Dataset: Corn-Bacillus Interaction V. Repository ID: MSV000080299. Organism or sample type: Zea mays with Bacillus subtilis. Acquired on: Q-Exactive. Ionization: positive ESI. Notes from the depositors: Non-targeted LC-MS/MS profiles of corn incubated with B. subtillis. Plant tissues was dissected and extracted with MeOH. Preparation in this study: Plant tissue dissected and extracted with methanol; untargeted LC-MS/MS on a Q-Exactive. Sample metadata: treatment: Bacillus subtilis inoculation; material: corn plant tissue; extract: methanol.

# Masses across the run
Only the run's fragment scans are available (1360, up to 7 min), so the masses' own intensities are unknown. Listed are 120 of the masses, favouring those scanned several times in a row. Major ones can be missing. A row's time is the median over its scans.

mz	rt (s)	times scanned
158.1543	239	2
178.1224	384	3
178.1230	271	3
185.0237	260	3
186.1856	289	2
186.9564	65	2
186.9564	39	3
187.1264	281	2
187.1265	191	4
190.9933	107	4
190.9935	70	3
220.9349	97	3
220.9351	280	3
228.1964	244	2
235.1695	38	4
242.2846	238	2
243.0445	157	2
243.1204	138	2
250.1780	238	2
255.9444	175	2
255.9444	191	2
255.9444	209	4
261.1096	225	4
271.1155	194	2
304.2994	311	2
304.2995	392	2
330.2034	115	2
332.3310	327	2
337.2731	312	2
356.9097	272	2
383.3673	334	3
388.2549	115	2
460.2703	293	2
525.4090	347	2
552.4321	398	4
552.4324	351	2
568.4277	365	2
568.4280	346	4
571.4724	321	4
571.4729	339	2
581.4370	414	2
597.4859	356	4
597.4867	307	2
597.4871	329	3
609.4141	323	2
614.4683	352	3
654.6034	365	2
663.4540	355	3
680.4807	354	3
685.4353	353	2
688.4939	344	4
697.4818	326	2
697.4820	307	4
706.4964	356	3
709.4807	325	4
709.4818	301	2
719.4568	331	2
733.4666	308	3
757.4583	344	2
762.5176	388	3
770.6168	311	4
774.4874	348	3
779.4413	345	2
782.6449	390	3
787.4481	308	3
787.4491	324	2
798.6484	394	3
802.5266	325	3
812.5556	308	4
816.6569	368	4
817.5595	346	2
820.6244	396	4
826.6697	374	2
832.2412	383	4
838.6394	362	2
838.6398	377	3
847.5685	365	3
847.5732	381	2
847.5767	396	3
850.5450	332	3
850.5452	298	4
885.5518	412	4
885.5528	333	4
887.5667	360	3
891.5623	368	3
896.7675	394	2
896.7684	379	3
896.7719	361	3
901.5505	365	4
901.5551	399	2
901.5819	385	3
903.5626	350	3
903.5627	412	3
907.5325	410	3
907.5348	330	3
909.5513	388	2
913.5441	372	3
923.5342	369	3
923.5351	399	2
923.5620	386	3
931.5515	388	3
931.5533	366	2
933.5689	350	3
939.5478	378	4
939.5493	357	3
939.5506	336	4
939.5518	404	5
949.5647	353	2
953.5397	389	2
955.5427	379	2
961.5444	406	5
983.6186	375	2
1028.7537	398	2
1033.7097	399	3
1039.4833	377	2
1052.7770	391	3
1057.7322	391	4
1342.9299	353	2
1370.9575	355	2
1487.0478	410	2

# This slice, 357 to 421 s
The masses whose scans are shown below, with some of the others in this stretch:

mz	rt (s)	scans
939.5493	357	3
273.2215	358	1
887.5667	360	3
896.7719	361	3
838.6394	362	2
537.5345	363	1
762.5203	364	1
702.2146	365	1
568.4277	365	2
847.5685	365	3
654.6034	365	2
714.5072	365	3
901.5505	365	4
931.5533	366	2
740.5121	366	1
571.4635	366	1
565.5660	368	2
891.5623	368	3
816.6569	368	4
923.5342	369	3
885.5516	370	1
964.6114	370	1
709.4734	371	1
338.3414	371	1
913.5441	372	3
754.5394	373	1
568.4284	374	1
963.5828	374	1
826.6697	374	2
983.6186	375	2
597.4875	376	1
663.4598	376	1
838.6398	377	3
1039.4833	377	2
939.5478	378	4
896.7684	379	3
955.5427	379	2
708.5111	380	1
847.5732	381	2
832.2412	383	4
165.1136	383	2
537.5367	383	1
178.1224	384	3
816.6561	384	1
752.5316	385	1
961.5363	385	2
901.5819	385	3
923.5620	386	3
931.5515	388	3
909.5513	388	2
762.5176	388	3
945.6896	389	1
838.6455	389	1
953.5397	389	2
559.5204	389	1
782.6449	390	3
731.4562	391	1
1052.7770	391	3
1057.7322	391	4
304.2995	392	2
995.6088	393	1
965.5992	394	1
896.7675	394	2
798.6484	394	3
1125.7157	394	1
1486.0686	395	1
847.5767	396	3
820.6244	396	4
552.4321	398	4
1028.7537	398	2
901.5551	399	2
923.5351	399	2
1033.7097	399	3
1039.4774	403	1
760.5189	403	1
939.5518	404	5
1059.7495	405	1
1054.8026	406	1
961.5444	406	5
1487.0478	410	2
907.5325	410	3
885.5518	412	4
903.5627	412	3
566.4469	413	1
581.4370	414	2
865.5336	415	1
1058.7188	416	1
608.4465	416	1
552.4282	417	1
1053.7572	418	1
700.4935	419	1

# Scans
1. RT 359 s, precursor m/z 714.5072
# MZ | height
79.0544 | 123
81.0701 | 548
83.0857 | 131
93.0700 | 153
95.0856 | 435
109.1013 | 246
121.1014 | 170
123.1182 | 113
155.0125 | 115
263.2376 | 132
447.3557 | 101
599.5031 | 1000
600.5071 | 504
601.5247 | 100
Ion formula probably C39H73NO8P+. Estimated probability 0.83.
Assigned peaks:
263.2376: C18H31O+
121.1014: C9H13+
109.1013: C8H13+
95.0856: C7H11+
93.0700: C7H9+
83.0857: C6H11+
81.0701: C6H9+
79.0544: C6H7+

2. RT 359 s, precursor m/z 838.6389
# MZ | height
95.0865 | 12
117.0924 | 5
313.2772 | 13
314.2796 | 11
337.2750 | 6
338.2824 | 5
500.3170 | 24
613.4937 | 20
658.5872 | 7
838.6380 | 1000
Likely the lipid HexCer 40:1;O4 (C46H89NO10, [M+Na]+). Another ion of the same compound would help confirm this. Estimated probability 0.79.
Assigned peaks:
838.6380: C46H89NNaO10+ precursor
500.3170: C24H47NNaO8+
337.2750: C21H37O3+
313.2772: C22H35N+•
95.0865: C7H11+

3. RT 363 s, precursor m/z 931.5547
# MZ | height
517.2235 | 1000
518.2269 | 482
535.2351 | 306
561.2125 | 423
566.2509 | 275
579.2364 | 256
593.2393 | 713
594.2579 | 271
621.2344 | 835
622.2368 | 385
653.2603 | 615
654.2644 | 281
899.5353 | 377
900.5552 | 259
Unknown.

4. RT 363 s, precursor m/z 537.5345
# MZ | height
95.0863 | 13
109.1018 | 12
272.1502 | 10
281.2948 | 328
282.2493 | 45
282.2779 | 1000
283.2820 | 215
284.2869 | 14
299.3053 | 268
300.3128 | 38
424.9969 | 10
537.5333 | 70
Tentatively N-[2-(hexadecanoylamino)ethyl]hexadecanamide, CCCCCCCCCCCCCCCC(=O)NCCNC(=O)CCCCCCCCCCCCCCC or a related isomer (C34H68N2O2, [M+H]+). Estimated probability 0.68. Class: Fatty Acyls.
Assigned peaks:
537.5333: C34H69N2O2+ precursor
299.3053: C18H39N2O+
282.2779: C18H36NO+
281.2948: C18H37N2+

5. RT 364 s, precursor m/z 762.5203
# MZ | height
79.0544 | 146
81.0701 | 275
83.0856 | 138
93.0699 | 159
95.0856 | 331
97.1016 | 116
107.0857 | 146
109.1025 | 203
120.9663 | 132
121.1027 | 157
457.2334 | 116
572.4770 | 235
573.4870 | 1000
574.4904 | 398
Fragments with one fitting formula: 107.0857 C8H11+, 97.1016 C7H13+, 95.0856 C7H11+, 93.0699 C7H9+, 83.0856 C6H11+, 81.0701 C6H9+, 79.0544 C6H7+.

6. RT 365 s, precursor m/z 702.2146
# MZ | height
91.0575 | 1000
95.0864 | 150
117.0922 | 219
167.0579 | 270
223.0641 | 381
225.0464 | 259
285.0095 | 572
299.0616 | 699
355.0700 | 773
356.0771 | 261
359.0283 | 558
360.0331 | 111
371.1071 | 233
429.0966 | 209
Likely siloxane background ion. Estimated probability 0.95.

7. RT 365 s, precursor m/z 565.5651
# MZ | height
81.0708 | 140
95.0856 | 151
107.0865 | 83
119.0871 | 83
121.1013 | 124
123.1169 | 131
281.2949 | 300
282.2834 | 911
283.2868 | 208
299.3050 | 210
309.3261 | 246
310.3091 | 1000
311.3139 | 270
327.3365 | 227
[M+H]+ of C36H72N2O2; probably N-[2-(hexadecanoylamino)ethyl]octadecanamide, CCCCCCCCCCCCCCCCCC(=O)NCCNC(=O)CCCCCCCCCCCCCCC or a near isomer. Estimated probability 0.75.
Assigned peaks:
327.3365: C20H43N2O+
310.3091: C20H40NO+
309.3261: C20H41N2+
299.3050: C18H39N2O+
281.2949: C18H37N2+
123.1169: C9H15+
121.1013: C9H13+
107.0865: C8H11+
95.0856: C7H11+
81.0708: C6H9+

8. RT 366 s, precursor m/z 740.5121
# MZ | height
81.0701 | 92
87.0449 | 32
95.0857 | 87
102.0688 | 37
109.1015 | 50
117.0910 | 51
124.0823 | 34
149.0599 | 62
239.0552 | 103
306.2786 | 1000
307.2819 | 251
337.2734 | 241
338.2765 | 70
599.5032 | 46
Fragments with one fitting formula: 95.0857 C7H11+, 81.0701 C6H9+.

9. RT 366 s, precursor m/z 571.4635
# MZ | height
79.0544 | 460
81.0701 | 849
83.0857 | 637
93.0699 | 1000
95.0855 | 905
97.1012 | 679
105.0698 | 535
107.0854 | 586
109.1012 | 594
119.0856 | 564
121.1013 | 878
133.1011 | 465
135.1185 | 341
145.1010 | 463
Fragments with one fitting formula: 145.1010 C11H13+, 133.1011 C10H13+, 121.1013 C9H13+, 119.0856 C9H11+, 109.1012 C8H13+, 107.0854 C8H11+, 105.0698 C8H9+, 97.1012 C7H13+, 95.0855 C7H11+, 93.0699 C7H9+, 83.0857 C6H11+, 81.0701 C6H9+, 79.0544 C6H7+.

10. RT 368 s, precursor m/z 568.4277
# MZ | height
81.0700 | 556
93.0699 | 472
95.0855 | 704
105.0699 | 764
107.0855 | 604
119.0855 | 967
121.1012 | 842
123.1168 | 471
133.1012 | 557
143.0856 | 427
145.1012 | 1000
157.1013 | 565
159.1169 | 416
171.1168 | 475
Fragments with one fitting formula: 171.1168 C13H15+, 159.1169 C12H15+, 157.1013 C12H13+, 145.1012 C11H13+, 143.0856 C11H11+, 133.1012 C10H13+, 123.1168 C9H15+, 121.1012 C9H13+, 119.0855 C9H11+, 107.0855 C8H11+, 105.0699 C8H9+, 95.0855 C7H11+, 93.0699 C7H9+, 81.0700 C6H9+. Formula candidates: C36H59NO2P+ 0.10.

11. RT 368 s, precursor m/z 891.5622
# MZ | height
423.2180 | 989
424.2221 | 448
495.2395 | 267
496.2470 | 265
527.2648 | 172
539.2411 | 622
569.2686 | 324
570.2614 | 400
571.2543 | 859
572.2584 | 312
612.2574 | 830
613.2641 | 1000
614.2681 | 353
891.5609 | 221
Not annotated.

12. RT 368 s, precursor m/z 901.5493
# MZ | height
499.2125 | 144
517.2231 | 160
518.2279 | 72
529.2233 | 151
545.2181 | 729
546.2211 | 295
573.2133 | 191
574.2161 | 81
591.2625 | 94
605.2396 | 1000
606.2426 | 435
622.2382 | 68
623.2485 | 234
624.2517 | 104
Likely formula C55H72N4O7 ([M+H]+, ion C55H73N4O7+). Estimated probability 0.80. Class: Tetrapyrroles and derivatives.
Assigned peaks:
623.2485: C35H35N4O7+
605.2396: C35H33N4O6+
591.2625: C35H35N4O5+
573.2133: C34H29N4O5+
545.2181: C33H29N4O4+

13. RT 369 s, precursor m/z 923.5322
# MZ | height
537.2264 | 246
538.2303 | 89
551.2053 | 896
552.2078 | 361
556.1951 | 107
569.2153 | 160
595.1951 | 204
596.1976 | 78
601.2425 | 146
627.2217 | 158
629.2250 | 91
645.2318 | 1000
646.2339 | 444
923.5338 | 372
Appears at about the same time as scan 12, and the two masses fit one molecule, C55H72N4O7, as [M+H]+ there and [M+Na]+ here. So this ion is probably C55H72N4NaO7+.
Assigned peaks:
923.5338: C55H72N4NaO7+ precursor
627.2217: C35H32N4NaO6+
595.1951: C34H28N4NaO5+

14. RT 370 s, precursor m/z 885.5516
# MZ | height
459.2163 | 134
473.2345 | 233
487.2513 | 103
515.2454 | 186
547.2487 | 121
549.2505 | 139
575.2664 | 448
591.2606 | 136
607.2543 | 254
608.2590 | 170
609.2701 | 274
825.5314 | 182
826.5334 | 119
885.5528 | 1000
Likely formula C55H72N4O6 ([M+H]+, ion C55H73N4O6+). A better scan would help confirm this. Estimated probability 0.74.
Assigned peaks:
885.5528: C55H73N4O6+ precursor
826.5334: C54H70N2O5+•
825.5314: C53H69N4O4+ (C2H4O2 lost)
609.2701: C35H37N4O6+
607.2543: C35H35N4O6+
591.2606: C35H35N4O5+
575.2664: C35H35N4O4+
549.2505: C33H33N4O4+
547.2487: C36H35O5+
487.2513: C32H31N4O+
Possible structures for C55H72N4O6 [M+H]+ (probability):
Pheophytin-b, C=Cc1c(C)c2cc3nc(c4c5[nH]c(cc6nc(cc1[nH]2)C(C=O)=C6CC)c(C)c5C(=O)C4C(=O)OC)C(CCC(=O)OCC=C(C)CCCC(C)CCCC(C)CCCC(C)C)C3C 22%
C=CC1=C(C)c2cc3[nH]c(c4c5nc(cc6[nH]c(cc1n2)c(C=O)c6CC)C(C)=C5C(=O)C4C(=O)OC)C(CCC(=O)OCC=C(C)CCCC(C)CCCC(C)CCCC(C)C)C3C 7%
C=CC1=C(CO)c2cc3[nH]c(cc4nc(c5c6[nH]c(cc1n2)c(C)c6C(O)=C5C(=O)OC)C(CCC(=O)OCC=C(C)CCCC(C)CCCC(C)CCCC(C)C)C4C)c(C)c3C=C 3%
CCC1=C(C)c2cc3[nH]c(cc4nc(c5c6[nH]c(cc1n2)c(C)c6C(=O)C=5C(=O)OC)C(CCC(=O)OCC=C(C)CCCC(C)CCCC(C)CCCC(C)C)=C4C)c(C)c3=C(C)O 3%
CCC1=C(C)c2cc3[nH]c(cc4nc(c5c6[nH]c(cc1n2)c(C)c6C(O)=C5C(=O)OC)C(CCC(=O)OCC=C(C)CCCC(C)CCCC(C)CCCC(C)C)=C4C)c(C)c3C(C)=O 3%
not listed 62%

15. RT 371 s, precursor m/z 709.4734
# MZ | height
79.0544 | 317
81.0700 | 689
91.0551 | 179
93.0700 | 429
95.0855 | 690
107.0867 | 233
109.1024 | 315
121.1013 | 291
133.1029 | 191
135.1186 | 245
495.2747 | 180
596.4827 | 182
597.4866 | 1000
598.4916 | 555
Ion formula probably C38H71NaO8P+. A better scan would help confirm this.

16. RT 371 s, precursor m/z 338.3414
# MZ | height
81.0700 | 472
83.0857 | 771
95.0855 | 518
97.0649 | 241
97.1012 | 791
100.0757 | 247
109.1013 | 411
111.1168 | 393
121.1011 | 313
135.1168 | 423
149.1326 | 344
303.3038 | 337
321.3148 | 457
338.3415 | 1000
Likely formula C22H43NO ([M+H]+, ion C22H44NO+). Estimated probability 0.98.
Assigned peaks:
338.3415: C22H44NO+ precursor
321.3148: C22H41O+ (NH3 lost)
303.3038: C22H39+ (H2O + NH3 lost)
149.1326: C11H17+
135.1168: C10H15+
121.1011: C9H13+
111.1168: C8H15+
109.1013: C8H13+
100.0757: C5H10NO+
97.1012: C7H13+
97.0649: C6H9O+
95.0855: C7H11+
83.0857: C6H11+
81.0700: C6H9+

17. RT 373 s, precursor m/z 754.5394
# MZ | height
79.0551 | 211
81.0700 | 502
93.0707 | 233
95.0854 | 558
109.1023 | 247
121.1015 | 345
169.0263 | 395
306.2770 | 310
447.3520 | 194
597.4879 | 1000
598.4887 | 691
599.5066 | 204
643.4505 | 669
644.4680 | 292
Ion formula probably C42H77NO8P+. Estimated probability 0.83.
Assigned peaks:
644.4680: C35H67NO7P+
643.4505: C39H64O5P+
599.5066: C39H67O4+
169.0263: C4H10O5P+
121.1015: C9H13+
95.0854: C7H11+
93.0707: C7H9+
81.0700: C6H9+
79.0551: C6H7+

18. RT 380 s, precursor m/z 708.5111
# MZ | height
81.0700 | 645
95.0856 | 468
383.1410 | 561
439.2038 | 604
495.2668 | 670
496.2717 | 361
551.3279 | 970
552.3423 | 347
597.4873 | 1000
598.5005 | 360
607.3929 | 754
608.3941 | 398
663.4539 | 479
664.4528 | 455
Mass differences fit C2H7N to 663.4539. Fragments with one fitting formula: 95.0856 C7H11+, 81.0700 C6H9+.

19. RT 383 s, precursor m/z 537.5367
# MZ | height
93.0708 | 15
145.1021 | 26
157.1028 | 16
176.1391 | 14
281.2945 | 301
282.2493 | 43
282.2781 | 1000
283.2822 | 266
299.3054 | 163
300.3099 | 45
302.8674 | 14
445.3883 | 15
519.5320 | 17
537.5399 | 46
Tentatively N-[2-(hexadecanoylamino)ethyl]hexadecanamide, CCCCCCCCCCCCCCCC(=O)NCCNC(=O)CCCCCCCCCCCCCCC or a related isomer (C34H68N2O2, [M+H]+). Estimated probability 0.68.
Assigned peaks:
537.5399: C34H69N2O2+ precursor
299.3054: C18H39N2O+
282.2781: C18H36NO+
281.2945: C18H37N2+

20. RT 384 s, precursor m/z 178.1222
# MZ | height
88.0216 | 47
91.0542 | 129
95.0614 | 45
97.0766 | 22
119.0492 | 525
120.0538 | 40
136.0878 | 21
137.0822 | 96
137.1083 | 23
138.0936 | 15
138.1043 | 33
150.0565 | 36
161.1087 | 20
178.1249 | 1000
Mass differences fit C3H9N to 119.0492. Fragments with one fitting formula: 91.0542 C7H7+. Formula candidates: C11H16NO+ 0.28.

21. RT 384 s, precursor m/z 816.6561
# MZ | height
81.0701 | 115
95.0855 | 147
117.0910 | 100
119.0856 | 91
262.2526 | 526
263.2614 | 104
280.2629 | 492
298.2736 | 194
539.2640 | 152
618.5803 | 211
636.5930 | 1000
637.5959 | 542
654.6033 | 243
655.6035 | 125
Likely formula C46H89NO10 ([M+H]+, ion C46H90NO10+). Estimated probability 0.83.
Assigned peaks:
655.6035: C44H79O3+
654.6033: C40H80NO5+
637.5959: C44H77O2+
636.5930: C40H78NO4+
618.5803: C40H76NO3+
298.2736: C18H36NO2+
280.2629: C18H34NO+
262.2526: C18H32N+
119.0856: C9H11+
117.0910: C6H13O2+
95.0855: C7H11+
81.0701: C6H9+

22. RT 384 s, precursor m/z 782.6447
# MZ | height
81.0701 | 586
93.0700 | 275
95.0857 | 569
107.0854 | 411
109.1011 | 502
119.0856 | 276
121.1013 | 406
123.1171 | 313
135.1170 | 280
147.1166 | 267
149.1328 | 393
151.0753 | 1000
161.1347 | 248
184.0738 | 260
Ion formula probably C53H84NO3+. Estimated probability 0.61.
Assigned peaks:
151.0753: C9H11O2+
149.1328: C11H17+
147.1166: C11H15+
135.1170: C10H15+
123.1171: C9H15+
121.1013: C9H13+
119.0856: C9H11+
109.1011: C8H13+
107.0854: C8H11+
95.0857: C7H11+
93.0700: C7H9+
81.0701: C6H9+
Possible structures for C53H80O3 [M+NH4]+ (probability):
CC(C)=CCCC(C)=CCCC(C)=CCCC(C)=CCCC(C)=CCCC(C)=CCCC(C)=CCCC(C)=CC(O)CC(C)=CCC1=CC(=O)C(C)=C(C)C1=O 14%
not listed 86%

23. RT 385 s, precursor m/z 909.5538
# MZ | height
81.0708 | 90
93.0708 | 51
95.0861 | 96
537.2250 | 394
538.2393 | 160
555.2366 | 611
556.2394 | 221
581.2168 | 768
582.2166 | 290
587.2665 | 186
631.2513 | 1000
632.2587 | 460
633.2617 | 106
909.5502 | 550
Ion formula probably C55H74N4NaO6+. Another ion of the same compound would help confirm this. Estimated probability 0.73.
Assigned peaks:
909.5502: C55H74N4NaO6+ precursor
632.2587: C35H37N4NaO6+•
631.2513: C35H36N4NaO6+
581.2168: C34H30N4NaO4+
538.2393: C37H32NO3+
95.0861: C7H11+
93.0708: C7H9+
81.0708: C6H9+

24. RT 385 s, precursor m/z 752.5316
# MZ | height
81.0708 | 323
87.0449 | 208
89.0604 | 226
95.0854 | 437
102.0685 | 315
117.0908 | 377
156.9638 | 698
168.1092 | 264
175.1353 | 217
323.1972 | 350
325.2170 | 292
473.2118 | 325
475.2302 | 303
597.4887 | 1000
Fragments with one fitting formula: 95.0854 C7H11+, 89.0604 C4H9O2+, 87.0449 C4H7O2+, 81.0708 C6H9+.

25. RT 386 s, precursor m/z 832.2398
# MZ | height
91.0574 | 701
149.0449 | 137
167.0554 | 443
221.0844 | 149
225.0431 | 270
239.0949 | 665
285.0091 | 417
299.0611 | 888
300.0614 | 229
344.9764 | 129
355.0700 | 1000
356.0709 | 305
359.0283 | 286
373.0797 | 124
Likely siloxane background ion. Estimated probability 0.95.

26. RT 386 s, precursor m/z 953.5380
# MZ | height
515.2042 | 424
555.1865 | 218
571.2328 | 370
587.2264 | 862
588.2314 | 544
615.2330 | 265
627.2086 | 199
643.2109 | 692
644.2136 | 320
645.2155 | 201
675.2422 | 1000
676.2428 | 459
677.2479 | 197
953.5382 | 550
Ion formula probably C56H74N4NaO8+. Another ion of the same compound would help confirm this. Estimated probability 0.61.
Assigned peaks:
953.5382: C56H74N4NaO8+ precursor
627.2086: C36H32N2NaO7+
615.2330: C37H36NaO7+

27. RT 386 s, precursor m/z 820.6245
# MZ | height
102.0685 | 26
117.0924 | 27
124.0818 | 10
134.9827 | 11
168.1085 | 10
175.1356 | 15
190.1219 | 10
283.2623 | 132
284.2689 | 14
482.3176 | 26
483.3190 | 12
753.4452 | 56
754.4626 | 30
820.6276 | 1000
Ion formula probably C48H87NO7P+. A better scan would help confirm this. Estimated probability 0.75.
Assigned peaks:
820.6276: C48H87NO7P+ precursor
482.3176: C27H47O5P+•
283.2623: C18H35O2+
190.1219: C12H16NO+
175.1356: C12H17N+•

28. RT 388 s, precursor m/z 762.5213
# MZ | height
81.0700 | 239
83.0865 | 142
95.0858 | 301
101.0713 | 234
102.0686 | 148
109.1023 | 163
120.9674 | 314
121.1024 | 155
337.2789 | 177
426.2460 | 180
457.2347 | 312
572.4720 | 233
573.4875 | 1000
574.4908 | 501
Fragments with one fitting formula: 101.0713 C4H9N2O+, 95.0858 C7H11+, 83.0865 C6H11+, 81.0700 C6H9+.

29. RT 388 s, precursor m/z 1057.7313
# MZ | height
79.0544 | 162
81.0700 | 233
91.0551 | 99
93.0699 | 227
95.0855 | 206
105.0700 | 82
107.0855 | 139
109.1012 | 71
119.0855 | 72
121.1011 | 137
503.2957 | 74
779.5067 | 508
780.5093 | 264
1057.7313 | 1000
Fragments with one fitting formula: 121.1011 C9H13+, 119.0855 C9H11+, 109.1012 C8H13+, 107.0855 C8H11+, 105.0700 C8H9+, 95.0855 C7H11+, 93.0699 C7H9+, 91.0551 C7H7+, 81.0700 C6H9+, 79.0544 C6H7+.

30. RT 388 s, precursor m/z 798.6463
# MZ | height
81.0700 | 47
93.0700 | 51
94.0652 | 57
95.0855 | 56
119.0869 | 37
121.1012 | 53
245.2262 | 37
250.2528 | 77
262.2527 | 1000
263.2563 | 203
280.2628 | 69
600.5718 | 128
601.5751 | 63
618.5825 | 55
A weak lead: HexCer 40:2;O3, C46H87NO9, [M+H]+. Estimated probability 0.51.
Assigned peaks:
618.5825: C40H76NO3+
600.5718: C40H74NO2+
280.2628: C18H34NO+
262.2527: C18H32N+
250.2528: C17H32N+
121.1012: C9H13+
95.0855: C7H11+
94.0652: C6H8N+
93.0700: C7H9+
81.0700: C6H9+

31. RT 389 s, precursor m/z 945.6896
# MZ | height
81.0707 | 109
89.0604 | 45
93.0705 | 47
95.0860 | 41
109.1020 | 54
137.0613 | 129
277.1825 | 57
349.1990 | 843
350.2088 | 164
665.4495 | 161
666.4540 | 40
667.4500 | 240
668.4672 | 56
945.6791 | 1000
Fragments with one fitting formula: 109.1020 C8H13+, 93.0705 C7H9+, 89.0604 C4H9O2+, 81.0707 C6H9+.

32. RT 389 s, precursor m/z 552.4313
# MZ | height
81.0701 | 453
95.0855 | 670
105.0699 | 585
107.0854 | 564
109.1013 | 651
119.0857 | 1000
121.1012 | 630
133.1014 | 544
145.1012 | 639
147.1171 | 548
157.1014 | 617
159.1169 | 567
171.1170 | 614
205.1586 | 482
Fragments with one fitting formula: 171.1170 C13H15+, 159.1169 C12H15+, 157.1014 C12H13+, 147.1171 C11H15+, 145.1012 C11H13+, 133.1014 C10H13+, 121.1012 C9H13+, 119.0857 C9H11+, 109.1013 C8H13+, 107.0854 C8H11+, 105.0699 C8H9+, 95.0855 C7H11+, 81.0701 C6H9+.

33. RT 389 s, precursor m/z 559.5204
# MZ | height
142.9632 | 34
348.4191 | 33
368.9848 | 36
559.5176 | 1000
Ion formula probably C36H67N2O2+. A better scan would help confirm this.

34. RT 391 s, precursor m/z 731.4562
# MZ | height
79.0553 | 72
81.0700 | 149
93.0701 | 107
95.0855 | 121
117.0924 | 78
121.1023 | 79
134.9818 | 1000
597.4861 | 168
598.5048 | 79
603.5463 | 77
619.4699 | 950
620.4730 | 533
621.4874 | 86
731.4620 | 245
Fragments with one fitting formula: 95.0855 C7H11+, 93.0701 C7H9+, 81.0700 C6H9+.

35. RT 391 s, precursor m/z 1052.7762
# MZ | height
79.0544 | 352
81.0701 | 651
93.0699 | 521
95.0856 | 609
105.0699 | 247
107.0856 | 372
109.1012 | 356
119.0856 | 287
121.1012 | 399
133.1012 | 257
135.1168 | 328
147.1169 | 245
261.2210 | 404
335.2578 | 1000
Fragments with one fitting formula: 147.1169 C11H15+, 135.1168 C10H15+, 133.1012 C10H13+, 121.1012 C9H13+, 119.0856 C9H11+, 109.1012 C8H13+, 107.0856 C8H11+, 105.0699 C8H9+, 95.0856 C7H11+, 93.0699 C7H9+, 81.0701 C6H9+, 79.0544 C6H7+.

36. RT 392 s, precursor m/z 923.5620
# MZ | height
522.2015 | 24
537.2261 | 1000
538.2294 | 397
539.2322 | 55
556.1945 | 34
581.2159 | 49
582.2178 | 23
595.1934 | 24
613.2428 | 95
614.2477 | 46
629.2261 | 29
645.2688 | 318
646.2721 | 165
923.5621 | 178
Ion formula probably C56H76N4NaO6+. Another ion of the same compound would help confirm this. Estimated probability 0.68.
Assigned peaks:
923.5621: C56H76N4NaO6+ precursor
613.2428: C35H34N4NaO5+
581.2159: C34H30N4NaO4+

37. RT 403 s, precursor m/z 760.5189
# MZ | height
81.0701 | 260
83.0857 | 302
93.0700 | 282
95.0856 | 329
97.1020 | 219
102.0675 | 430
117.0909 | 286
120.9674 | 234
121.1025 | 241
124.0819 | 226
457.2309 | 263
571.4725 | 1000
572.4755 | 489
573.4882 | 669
Fragments with one fitting formula: 97.1020 C7H13+, 95.0856 C7H11+, 93.0700 C7H9+, 83.0857 C6H11+, 81.0701 C6H9+.

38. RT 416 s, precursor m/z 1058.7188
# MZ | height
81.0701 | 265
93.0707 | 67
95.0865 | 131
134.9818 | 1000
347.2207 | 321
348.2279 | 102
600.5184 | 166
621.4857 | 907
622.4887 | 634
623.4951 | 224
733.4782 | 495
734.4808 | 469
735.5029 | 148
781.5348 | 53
Fragments with one fitting formula: 95.0865 C7H11+, 93.0707 C7H9+, 81.0701 C6H9+.

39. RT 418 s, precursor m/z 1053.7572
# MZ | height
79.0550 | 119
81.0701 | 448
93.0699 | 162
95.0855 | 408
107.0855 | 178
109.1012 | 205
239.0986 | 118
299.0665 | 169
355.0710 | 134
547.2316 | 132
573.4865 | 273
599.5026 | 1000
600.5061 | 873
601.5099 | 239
Fragments with one fitting formula: 109.1012 C8H13+, 107.0855 C8H11+, 95.0855 C7H11+, 93.0699 C7H9+, 81.0701 C6H9+, 79.0550 C6H7+.

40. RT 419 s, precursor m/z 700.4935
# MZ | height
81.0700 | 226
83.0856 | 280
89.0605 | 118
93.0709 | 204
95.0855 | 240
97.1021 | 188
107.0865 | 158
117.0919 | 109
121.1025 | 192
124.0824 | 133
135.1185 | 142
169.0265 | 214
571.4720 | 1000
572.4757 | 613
Likely formula C38H67O8P ([M+NH4]+, ion C38H71NO8P+). Estimated probability 0.88.
Assigned peaks:
571.4720: C37H63O4+
169.0265: C4H10O5P+
117.0919: C6H13O2+
107.0865: C8H11+
97.1021: C7H13+
95.0855: C7H11+
93.0709: C7H9+
83.0856: C6H11+
81.0700: C6H9+

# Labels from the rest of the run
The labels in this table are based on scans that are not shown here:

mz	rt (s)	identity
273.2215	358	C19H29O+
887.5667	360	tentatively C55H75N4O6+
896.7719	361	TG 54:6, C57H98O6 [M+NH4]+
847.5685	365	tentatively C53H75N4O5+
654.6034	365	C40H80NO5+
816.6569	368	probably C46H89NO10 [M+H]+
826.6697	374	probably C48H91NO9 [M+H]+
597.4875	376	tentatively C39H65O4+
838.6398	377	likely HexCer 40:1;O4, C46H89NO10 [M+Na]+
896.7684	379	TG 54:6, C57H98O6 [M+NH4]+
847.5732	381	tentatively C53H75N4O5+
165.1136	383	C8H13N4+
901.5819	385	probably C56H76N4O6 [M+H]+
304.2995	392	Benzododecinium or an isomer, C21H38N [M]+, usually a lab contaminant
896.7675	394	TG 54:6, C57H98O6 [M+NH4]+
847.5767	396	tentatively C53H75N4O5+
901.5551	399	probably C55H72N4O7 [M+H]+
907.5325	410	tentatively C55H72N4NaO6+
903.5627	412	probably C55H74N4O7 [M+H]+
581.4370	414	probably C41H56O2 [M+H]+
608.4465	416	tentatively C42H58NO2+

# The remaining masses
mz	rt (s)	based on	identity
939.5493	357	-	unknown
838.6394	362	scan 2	likely HexCer 40:1;O4, C46H89NO10 [M+Na]+
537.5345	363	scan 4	tentatively N-[2-(hexadecanoylamino)ethyl]hexadecanamide or an isomer, C34H68N2O2 [M+H]+, usually a lab contaminant
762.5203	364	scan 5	unknown
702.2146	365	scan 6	probably a siloxane background ion
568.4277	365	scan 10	unknown
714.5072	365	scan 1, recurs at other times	tentatively C39H73NO8P+ (perhaps background, or a peak's tail)
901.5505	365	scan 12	probably C55H72N4O7 [M+H]+
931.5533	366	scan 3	unknown
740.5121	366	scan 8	unknown
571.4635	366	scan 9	unknown
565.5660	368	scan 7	likely N-[2-(hexadecanoylamino)ethyl]octadecanamide or an isomer, C36H72N2O2 [M+H]+, usually a lab contaminant
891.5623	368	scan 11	unknown
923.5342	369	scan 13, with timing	probably [M+Na]+ of the molecule that gives 901.5505 (C55H72N4O7)
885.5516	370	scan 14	probably C55H72N4O6 [M+H]+
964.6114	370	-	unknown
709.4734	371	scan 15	tentatively C38H71NaO8P+
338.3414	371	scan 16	probably C22H43NO [M+H]+
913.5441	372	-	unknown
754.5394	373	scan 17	tentatively C42H77NO8P+
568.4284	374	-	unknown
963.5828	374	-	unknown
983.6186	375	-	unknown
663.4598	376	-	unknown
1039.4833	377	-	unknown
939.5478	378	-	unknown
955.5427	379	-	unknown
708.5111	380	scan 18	unknown
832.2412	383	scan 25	probably a siloxane background ion
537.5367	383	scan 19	tentatively N-[2-(hexadecanoylamino)ethyl]hexadecanamide or an isomer, C34H68N2O2 [M+H]+, usually a lab contaminant
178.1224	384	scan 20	unknown
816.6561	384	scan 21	probably C46H89NO10 [M+H]+
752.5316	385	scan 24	unknown
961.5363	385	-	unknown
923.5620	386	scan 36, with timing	probably [M+Na]+ of the molecule that gives 901.5819 (C56H76N4O6)
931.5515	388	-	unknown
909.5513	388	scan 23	tentatively C55H74N4NaO6+
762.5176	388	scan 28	unknown
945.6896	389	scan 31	unknown
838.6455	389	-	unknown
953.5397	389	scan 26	tentatively C56H74N4NaO8+
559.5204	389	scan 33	tentatively C36H67N2O2+
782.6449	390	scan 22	tentatively C53H84NO3+
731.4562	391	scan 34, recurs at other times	unknown (perhaps background, or a peak's tail)
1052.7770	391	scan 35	unknown
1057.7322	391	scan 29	unknown
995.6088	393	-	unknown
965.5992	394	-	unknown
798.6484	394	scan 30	tentatively HexCer 40:2;O3, C46H87NO9 [M+H]+
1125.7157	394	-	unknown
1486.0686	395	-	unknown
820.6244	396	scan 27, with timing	tentatively C48H87NO7P+, though it may just be [M+Na]+ of the molecule that gives 798.6484 (tentatively HexCer 40:2;O3)
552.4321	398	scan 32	unknown
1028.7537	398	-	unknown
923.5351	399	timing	probably [M+Na]+ of the molecule that gives 901.5551 (C55H72N4O7)
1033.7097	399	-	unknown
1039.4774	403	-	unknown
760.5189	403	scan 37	unknown
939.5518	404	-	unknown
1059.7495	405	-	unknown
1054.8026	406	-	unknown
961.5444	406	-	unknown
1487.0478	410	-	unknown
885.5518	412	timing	probably [M+H-H2O]+ of the molecule that gives 903.5627 (C55H74N4O7)
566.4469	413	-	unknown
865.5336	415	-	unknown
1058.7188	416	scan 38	unknown
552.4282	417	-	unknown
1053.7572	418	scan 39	unknown
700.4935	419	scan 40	probably C38H67O8P [M+NH4]+

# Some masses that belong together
- At 365 s, 2 masses probably come from one molecule, C55H72N4O7: 901.5505 [M+H]+ and 923.5342 [M+Na]+.
- At 385 s, 2 masses probably come from one molecule, C56H76N4O6: 901.5819 [M+H]+ and 923.5620 [M+Na]+.
- At 399 s, 2 masses probably come from one molecule, C55H72N4O7: 901.5551 [M+H]+ and 923.5351 [M+Na]+.
- At 412 s, 2 masses probably come from one molecule, C55H74N4O7: 903.5627 [M+H]+ and 885.5518 [M+H-H2O]+.